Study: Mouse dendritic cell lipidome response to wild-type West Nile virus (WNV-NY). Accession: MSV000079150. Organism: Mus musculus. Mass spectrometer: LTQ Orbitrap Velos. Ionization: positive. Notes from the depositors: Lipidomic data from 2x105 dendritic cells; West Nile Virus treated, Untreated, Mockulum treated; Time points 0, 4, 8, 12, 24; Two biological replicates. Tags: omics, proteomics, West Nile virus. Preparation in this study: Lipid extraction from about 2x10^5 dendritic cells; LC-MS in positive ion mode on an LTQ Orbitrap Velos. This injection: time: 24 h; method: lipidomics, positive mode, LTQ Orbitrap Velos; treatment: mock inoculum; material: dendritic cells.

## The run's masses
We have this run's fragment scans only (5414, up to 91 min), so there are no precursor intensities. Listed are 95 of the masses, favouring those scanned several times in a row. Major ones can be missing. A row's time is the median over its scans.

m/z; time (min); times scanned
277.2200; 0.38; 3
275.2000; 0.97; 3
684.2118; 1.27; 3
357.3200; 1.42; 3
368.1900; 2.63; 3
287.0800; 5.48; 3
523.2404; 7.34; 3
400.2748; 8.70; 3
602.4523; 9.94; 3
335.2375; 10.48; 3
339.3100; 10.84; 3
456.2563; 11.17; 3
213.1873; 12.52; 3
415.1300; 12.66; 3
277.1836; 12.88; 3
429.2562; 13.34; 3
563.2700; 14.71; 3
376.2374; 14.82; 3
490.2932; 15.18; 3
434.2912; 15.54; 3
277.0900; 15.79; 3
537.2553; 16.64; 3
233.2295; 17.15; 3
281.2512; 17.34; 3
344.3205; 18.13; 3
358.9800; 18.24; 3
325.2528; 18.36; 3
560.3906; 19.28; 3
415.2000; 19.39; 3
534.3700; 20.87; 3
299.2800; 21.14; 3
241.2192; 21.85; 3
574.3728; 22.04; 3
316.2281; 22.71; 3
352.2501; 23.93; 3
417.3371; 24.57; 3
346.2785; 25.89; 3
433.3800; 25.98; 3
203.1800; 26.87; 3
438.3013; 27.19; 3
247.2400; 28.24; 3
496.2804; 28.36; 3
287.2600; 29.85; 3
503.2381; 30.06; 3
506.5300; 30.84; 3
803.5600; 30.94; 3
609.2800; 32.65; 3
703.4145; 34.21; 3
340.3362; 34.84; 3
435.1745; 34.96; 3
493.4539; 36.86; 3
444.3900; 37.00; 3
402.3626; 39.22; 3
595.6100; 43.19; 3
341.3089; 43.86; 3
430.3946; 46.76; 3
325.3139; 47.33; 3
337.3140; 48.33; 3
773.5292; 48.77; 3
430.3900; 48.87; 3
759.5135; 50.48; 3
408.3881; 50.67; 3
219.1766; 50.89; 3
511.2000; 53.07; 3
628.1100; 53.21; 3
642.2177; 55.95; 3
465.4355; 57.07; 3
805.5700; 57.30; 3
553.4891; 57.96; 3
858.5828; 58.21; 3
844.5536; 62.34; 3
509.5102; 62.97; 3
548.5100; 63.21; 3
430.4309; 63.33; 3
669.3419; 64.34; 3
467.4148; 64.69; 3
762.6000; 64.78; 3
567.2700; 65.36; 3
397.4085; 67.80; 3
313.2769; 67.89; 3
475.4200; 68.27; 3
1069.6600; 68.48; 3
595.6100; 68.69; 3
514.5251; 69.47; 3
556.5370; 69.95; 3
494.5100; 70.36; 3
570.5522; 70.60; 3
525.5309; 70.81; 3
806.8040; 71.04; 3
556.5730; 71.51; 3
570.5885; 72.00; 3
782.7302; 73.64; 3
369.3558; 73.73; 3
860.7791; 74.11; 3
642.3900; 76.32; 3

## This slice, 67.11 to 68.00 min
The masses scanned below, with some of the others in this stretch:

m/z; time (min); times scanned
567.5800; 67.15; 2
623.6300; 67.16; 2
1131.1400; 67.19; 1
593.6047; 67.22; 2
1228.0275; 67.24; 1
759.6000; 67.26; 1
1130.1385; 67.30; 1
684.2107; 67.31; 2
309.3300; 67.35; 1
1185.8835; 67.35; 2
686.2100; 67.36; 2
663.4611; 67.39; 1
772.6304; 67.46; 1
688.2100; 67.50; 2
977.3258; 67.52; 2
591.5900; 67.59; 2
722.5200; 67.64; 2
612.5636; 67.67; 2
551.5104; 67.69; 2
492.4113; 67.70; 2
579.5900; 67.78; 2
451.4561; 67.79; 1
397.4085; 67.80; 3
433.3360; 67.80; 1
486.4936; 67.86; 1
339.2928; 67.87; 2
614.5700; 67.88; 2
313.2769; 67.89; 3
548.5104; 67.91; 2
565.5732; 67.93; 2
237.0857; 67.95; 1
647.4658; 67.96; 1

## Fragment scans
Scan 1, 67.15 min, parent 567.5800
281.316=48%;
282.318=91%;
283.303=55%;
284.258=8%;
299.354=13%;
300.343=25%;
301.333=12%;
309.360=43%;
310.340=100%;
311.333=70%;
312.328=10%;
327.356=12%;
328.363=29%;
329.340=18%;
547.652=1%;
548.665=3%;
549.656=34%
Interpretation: Best ion formula, uncertain: C36H73N2O2+. What was isolated is the M+2 isotope of that ion.

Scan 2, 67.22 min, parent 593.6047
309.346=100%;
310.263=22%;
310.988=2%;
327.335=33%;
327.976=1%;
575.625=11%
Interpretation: Ion formula C38H77N2O2+; adduct and structure open. A better scan would help confirm this. Much of the strong signal is not assigned to this ion.

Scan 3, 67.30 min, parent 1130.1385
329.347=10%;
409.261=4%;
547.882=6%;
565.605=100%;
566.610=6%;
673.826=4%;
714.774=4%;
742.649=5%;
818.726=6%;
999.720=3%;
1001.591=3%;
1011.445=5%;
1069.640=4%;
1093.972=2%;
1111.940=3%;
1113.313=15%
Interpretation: Best ion formula, uncertain: C72H145N4O4+. Another ion of the same compound would help confirm this. Much of the strong signal is not assigned to this ion.

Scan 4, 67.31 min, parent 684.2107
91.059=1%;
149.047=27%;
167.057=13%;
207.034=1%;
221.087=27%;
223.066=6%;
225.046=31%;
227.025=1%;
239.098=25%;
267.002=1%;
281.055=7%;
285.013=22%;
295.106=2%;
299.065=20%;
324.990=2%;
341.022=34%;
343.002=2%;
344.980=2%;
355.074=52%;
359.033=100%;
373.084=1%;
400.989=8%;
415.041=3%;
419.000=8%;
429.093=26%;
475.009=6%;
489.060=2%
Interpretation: Likely siloxane background ion.

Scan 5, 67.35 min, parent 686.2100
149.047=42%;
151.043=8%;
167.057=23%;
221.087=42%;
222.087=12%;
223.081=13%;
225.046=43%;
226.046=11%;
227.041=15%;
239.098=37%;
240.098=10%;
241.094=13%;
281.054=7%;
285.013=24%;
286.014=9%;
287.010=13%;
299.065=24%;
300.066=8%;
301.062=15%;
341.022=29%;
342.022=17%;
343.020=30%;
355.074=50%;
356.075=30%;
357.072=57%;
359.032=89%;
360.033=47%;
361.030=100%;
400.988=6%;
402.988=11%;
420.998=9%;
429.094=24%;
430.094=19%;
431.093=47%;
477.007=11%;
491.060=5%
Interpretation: Likely siloxane background ion.

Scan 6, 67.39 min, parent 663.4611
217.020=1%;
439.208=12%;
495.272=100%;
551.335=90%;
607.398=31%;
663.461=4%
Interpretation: [M+H]+ of C42H63O4P, probably Tris(2,4-di-tert-butylphenyl)phosphate, CC(C)(C)c1ccc(OP(=O)(Oc2ccc(C(C)(C)C)cc2C(C)(C)C)Oc2ccc(C(C)(C)C)cc2C(C)(C)C)c(C(C)(C)C)c1. Class: Organic phosphoric acids and derivatives.
Peak formulas, by exact mass:
  439.208 C26H32O4P+
  495.272 C30H40O4P+
  551.335 C34H48O4P+
  607.398 C38H56O4P+ loss of C4H8
  663.461 precursor
Ranked candidates for C42H63O4P [M+H]+:
  0.80 Tris(2,4-di-tert-butylphenyl)phosphate, CC(C)(C)c1ccc(OP(=O)(Oc2ccc(C(C)(C)C)cc2C(C)(C)C)Oc2ccc(C(C)(C)C)cc2C(C)(C)C)c(C(C)(C)C)c1
  0.04 tris(3,5-ditert-butylphenyl) phosphate, CC(C)(C)c1cc(OP(=O)(Oc2cc(C(C)(C)C)cc(C(C)(C)C)c2)Oc2cc(C(C)(C)C)cc(C(C)(C)C)c2)cc(C(C)(C)C)c1
  0.16 not listed

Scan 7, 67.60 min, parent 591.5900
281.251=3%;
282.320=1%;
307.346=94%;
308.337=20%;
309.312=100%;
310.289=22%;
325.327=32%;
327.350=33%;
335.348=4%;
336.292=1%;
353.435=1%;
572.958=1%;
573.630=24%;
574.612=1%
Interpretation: Ion formula C38H75N2O2+; adduct and structure open. A better scan would help confirm this. Much of the strong signal is not assigned to this ion.

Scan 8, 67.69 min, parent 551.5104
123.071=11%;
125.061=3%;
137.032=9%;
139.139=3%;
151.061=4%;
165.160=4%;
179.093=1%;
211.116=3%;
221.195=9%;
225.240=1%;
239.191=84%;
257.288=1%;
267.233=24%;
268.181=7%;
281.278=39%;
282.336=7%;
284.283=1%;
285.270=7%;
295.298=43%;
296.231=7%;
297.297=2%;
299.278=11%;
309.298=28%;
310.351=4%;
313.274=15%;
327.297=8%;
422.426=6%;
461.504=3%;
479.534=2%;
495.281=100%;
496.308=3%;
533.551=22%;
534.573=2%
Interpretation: Best ion formula, uncertain: C35H67O4+. A better scan would help confirm this.

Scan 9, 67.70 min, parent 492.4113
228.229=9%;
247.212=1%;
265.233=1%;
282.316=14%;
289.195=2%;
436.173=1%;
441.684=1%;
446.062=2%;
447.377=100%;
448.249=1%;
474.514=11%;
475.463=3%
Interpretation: Best ion formula, uncertain: C30H54NO4+. A better scan would help confirm this.
Peak formulas, by exact mass:
  447.377 C28H49NO3+•

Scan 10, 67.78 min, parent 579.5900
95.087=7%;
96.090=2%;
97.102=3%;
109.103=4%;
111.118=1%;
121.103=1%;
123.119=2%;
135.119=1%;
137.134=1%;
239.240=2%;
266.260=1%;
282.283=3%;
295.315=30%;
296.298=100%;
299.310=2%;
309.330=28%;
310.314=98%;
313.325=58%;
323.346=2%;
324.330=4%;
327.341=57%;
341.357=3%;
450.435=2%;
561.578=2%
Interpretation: Tentatively N-[2-(heptadecanoylamino)ethyl]octadecanamide, CCCCCCCCCCCCCCCCCC(=O)NCCNC(=O)CCCCCCCCCCCCCCCC or a related isomer (C37H74N2O2, [M+H]+). Class: Fatty Acyls.
Peak formulas, by exact mass:
  95.087 C7H11+
  109.103 C8H13+
  295.315 C19H39N2+
  296.298 C19H38NO+
  309.330 C20H41N2+
  310.314 C20H40NO+
  313.325 C19H41N2O+
  324.330 C21H42NO+
  327.341 C20H43N2O+

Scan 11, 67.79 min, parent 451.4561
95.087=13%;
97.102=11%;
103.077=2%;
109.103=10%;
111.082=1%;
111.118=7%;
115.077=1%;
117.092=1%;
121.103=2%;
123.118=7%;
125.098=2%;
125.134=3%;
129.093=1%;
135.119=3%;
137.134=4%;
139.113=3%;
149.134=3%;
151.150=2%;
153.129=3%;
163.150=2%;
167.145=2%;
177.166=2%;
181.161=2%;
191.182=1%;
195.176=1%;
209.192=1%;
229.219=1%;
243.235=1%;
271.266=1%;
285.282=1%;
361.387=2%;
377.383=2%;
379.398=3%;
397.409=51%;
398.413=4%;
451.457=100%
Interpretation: Tentative formulas, best first: C30H59O2+ 0.61. Under C30H59O2+: fragment formulas: 397.409 C26H53O2+, 379.398 C26H51O+, 377.383 C26H49O+, 167.145 C11H19O+, 163.150 C12H19+, 153.129 C10H17O+, 151.150 C11H19+, 149.134 C11H17+, 139.113 C9H15O+, 137.134 C10H17+, 135.119 C10H15+, 125.134 C9H17+, 125.098 C8H13O+, 123.118 C9H15+, 111.118 C8H15+, 109.103 C8H13+, 103.077 C5H11O2+, 97.102 C7H13+, 95.087 C7H11+. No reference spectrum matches.

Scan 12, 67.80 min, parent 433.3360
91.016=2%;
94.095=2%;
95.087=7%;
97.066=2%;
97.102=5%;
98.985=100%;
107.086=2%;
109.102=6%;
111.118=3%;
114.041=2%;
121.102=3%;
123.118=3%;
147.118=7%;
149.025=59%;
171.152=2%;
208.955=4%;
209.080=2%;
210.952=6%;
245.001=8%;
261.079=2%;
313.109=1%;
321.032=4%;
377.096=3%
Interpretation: Best ion formula, uncertain: C27H45O4+. Much of the strong signal is not assigned to this ion.

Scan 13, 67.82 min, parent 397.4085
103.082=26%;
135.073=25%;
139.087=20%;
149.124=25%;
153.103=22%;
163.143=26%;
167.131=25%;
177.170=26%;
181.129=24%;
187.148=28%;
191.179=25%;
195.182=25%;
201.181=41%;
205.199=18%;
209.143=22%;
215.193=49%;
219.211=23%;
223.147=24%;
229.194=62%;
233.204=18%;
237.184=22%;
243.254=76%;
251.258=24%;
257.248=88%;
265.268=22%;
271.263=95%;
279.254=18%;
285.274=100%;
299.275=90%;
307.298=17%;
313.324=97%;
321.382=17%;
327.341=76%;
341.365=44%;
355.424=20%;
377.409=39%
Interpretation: Best ion formula, uncertain: C26H53O2+. A better scan would help confirm this. Much of the strong signal is not assigned to this ion.

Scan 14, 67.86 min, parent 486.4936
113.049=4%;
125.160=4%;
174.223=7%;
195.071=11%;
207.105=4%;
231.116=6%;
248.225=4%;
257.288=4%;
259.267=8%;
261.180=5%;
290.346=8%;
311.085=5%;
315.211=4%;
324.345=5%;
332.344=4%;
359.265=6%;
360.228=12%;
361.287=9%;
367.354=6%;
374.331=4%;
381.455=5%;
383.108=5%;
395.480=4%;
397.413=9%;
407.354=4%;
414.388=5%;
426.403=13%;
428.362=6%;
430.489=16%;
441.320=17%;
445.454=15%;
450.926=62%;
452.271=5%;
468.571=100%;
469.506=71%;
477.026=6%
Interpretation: Best ion formula, uncertain: C30H64NO3+. A better scan would help confirm this. Much of the strong signal is not assigned to this ion.

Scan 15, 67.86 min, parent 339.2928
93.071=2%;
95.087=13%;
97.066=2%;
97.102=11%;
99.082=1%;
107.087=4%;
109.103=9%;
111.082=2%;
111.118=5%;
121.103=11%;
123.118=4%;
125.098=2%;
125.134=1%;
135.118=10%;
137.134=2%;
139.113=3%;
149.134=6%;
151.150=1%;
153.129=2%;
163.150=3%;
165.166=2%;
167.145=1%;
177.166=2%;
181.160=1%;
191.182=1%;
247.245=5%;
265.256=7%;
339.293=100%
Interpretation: Lipid MG 18:1 (C21H40O4, [M+H-H2O]+), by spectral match. (monoacylglycerol).
Peak formulas, by exact mass:
  93.071 C7H9+
  95.087 C7H11+
  97.066 C6H9O+
  97.102 C7H13+
  99.082 C6H11O+
  107.087 C8H11+
  109.103 C8H13+
  111.082 C7H11O+
  111.118 C8H15+
  121.103 C9H13+
  123.118 C9H15+
  125.098 C8H13O+
  125.134 C9H17+
  135.118 C10H15+
  137.134 C10H17+
  139.113 C9H15O+
  149.134 C11H17+
  151.150 C11H19+
  153.129 C10H17O+
  163.150 C12H19+
  165.166 C12H21+
  167.145 C11H19O+
  177.166 C13H21+
  181.160 C12H21O+
  191.182 C14H23+
  247.245 C18H31+ loss of C3H8O3
  265.256 C18H33O+ loss of C3H6O2
  339.293 precursor

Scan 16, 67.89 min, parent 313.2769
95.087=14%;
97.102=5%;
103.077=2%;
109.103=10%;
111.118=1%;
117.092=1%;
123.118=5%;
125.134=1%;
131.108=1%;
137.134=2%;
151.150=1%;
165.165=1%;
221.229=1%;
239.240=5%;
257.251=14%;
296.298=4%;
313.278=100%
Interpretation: Ion formula C19H37O3+; adduct and structure open. Class: Glycerolipids.
Peak formulas, by exact mass:
  95.087 C7H11+
  97.102 C7H13+
  103.077 C5H11O2+
  109.103 C8H13+
  111.118 C8H15+
  117.092 C6H13O2+
  123.118 C9H15+
  125.134 C9H17+
  137.134 C10H17+
  151.150 C11H19+
  165.165 C12H21+
  221.229 C16H29+ loss of C3H8O3
  239.240 C16H31O+ loss of C3H6O2
  257.251 C16H33O2+ loss of C3H4O
  313.278 precursor

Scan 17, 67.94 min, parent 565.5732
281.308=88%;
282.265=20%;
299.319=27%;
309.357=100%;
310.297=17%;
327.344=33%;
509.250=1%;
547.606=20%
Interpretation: Ion formula C36H73N2O2+; adduct and structure open. A better scan would help confirm this.

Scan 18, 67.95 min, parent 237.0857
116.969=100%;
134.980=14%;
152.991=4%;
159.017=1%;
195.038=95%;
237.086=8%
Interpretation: Probably not a sample metabolite as such: calcium adduct ion, CaC8H21O3S+.

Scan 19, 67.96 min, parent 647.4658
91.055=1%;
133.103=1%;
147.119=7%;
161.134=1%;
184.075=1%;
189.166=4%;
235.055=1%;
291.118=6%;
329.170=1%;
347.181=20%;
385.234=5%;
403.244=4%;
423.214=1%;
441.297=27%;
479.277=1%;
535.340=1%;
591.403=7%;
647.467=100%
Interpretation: Tentatively Irgafos 168, CC(C)(C)c1ccc(OP(Oc2ccc(C(C)(C)C)cc2C(C)(C)C)Oc2ccc(C(C)(C)C)cc2C(C)(C)C)c(C(C)(C)C)c1 or a related isomer (C42H63O3P, [M+H]+). Class: Benzene and substituted derivatives.
Peak formulas, by exact mass:
  147.119 C11H15+
  189.166 C14H21+
  291.118 C16H20O3P+
  347.181 C20H28O3P+
  403.244 C24H36O3P+
  423.214 C26H32O3P+
  591.403 C38H56O3P+ loss of C4H8
  647.467 precursor
Ranked candidates for C42H63O3P [M+H]+:
  0.31 Irgafos 168, CC(C)(C)c1ccc(OP(Oc2ccc(C(C)(C)C)cc2C(C)(C)C)Oc2ccc(C(C)(C)C)cc2C(C)(C)C)c(C(C)(C)C)c1
  0.04 tris(3,5-ditert-butylphenyl) phosphite, CC(C)(C)c1cc(OP(Oc2cc(C(C)(C)C)cc(C(C)(C)C)c2)Oc2cc(C(C)(C)C)cc(C(C)(C)C)c2)cc(C(C)(C)C)c1
  0.65 not listed

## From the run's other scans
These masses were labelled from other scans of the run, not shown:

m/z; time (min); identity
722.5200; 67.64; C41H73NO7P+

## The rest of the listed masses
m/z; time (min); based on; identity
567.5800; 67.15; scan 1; perhaps an isotope peak of C36H73N2O2+
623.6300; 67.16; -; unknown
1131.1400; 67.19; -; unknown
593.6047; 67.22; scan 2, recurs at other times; probably C38H77N2O2+ (the spectrum may be mixed) (perhaps background, or a peak's tail)
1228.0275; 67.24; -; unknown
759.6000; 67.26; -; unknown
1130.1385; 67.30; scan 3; tentatively C72H145N4O4+ (the spectrum may be mixed)
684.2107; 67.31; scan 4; probably a siloxane background ion
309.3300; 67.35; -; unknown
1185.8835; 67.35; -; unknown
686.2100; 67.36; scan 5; probably a siloxane background ion
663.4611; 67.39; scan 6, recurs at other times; likely Tris(2,4-di-tert-butylphenyl)phosphate, C42H63O4P [M+H]+, usually a lab contaminant (perhaps background, or a peak's tail)
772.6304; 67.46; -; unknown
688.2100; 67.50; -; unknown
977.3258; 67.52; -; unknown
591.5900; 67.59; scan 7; probably C38H75N2O2+ (the spectrum may be mixed)
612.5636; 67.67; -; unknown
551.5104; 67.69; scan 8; tentatively C35H67O4+
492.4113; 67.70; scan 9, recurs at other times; tentatively C30H54NO4+ (perhaps background, or a peak's tail)
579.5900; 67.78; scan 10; tentatively N-[2-(heptadecanoylamino)ethyl]octadecanamide or an isomer, C37H74N2O2 [M+H]+, usually a lab contaminant
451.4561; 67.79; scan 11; unknown
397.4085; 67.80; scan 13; tentatively C26H53O2+ (the spectrum may be mixed)
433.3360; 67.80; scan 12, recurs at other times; tentatively C27H45O4+ (the spectrum may be mixed) (perhaps background, or a peak's tail)
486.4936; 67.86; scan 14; tentatively C30H64NO3+ (the spectrum may be mixed)
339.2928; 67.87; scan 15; putatively MG 18:1, C21H40O4 [M+H-H2O]+
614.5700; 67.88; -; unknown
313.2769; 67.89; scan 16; C19H37O3+
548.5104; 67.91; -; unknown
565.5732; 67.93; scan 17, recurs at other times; probably C36H73N2O2+ (perhaps background, or a peak's tail)
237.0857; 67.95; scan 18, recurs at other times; probably a calcium adduct ion (perhaps background, or a peak's tail)
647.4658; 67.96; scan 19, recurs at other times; tentatively Irgafos 168 or an isomer, C42H63O3P [M+H]+, usually a lab contaminant (perhaps background, or a peak's tail)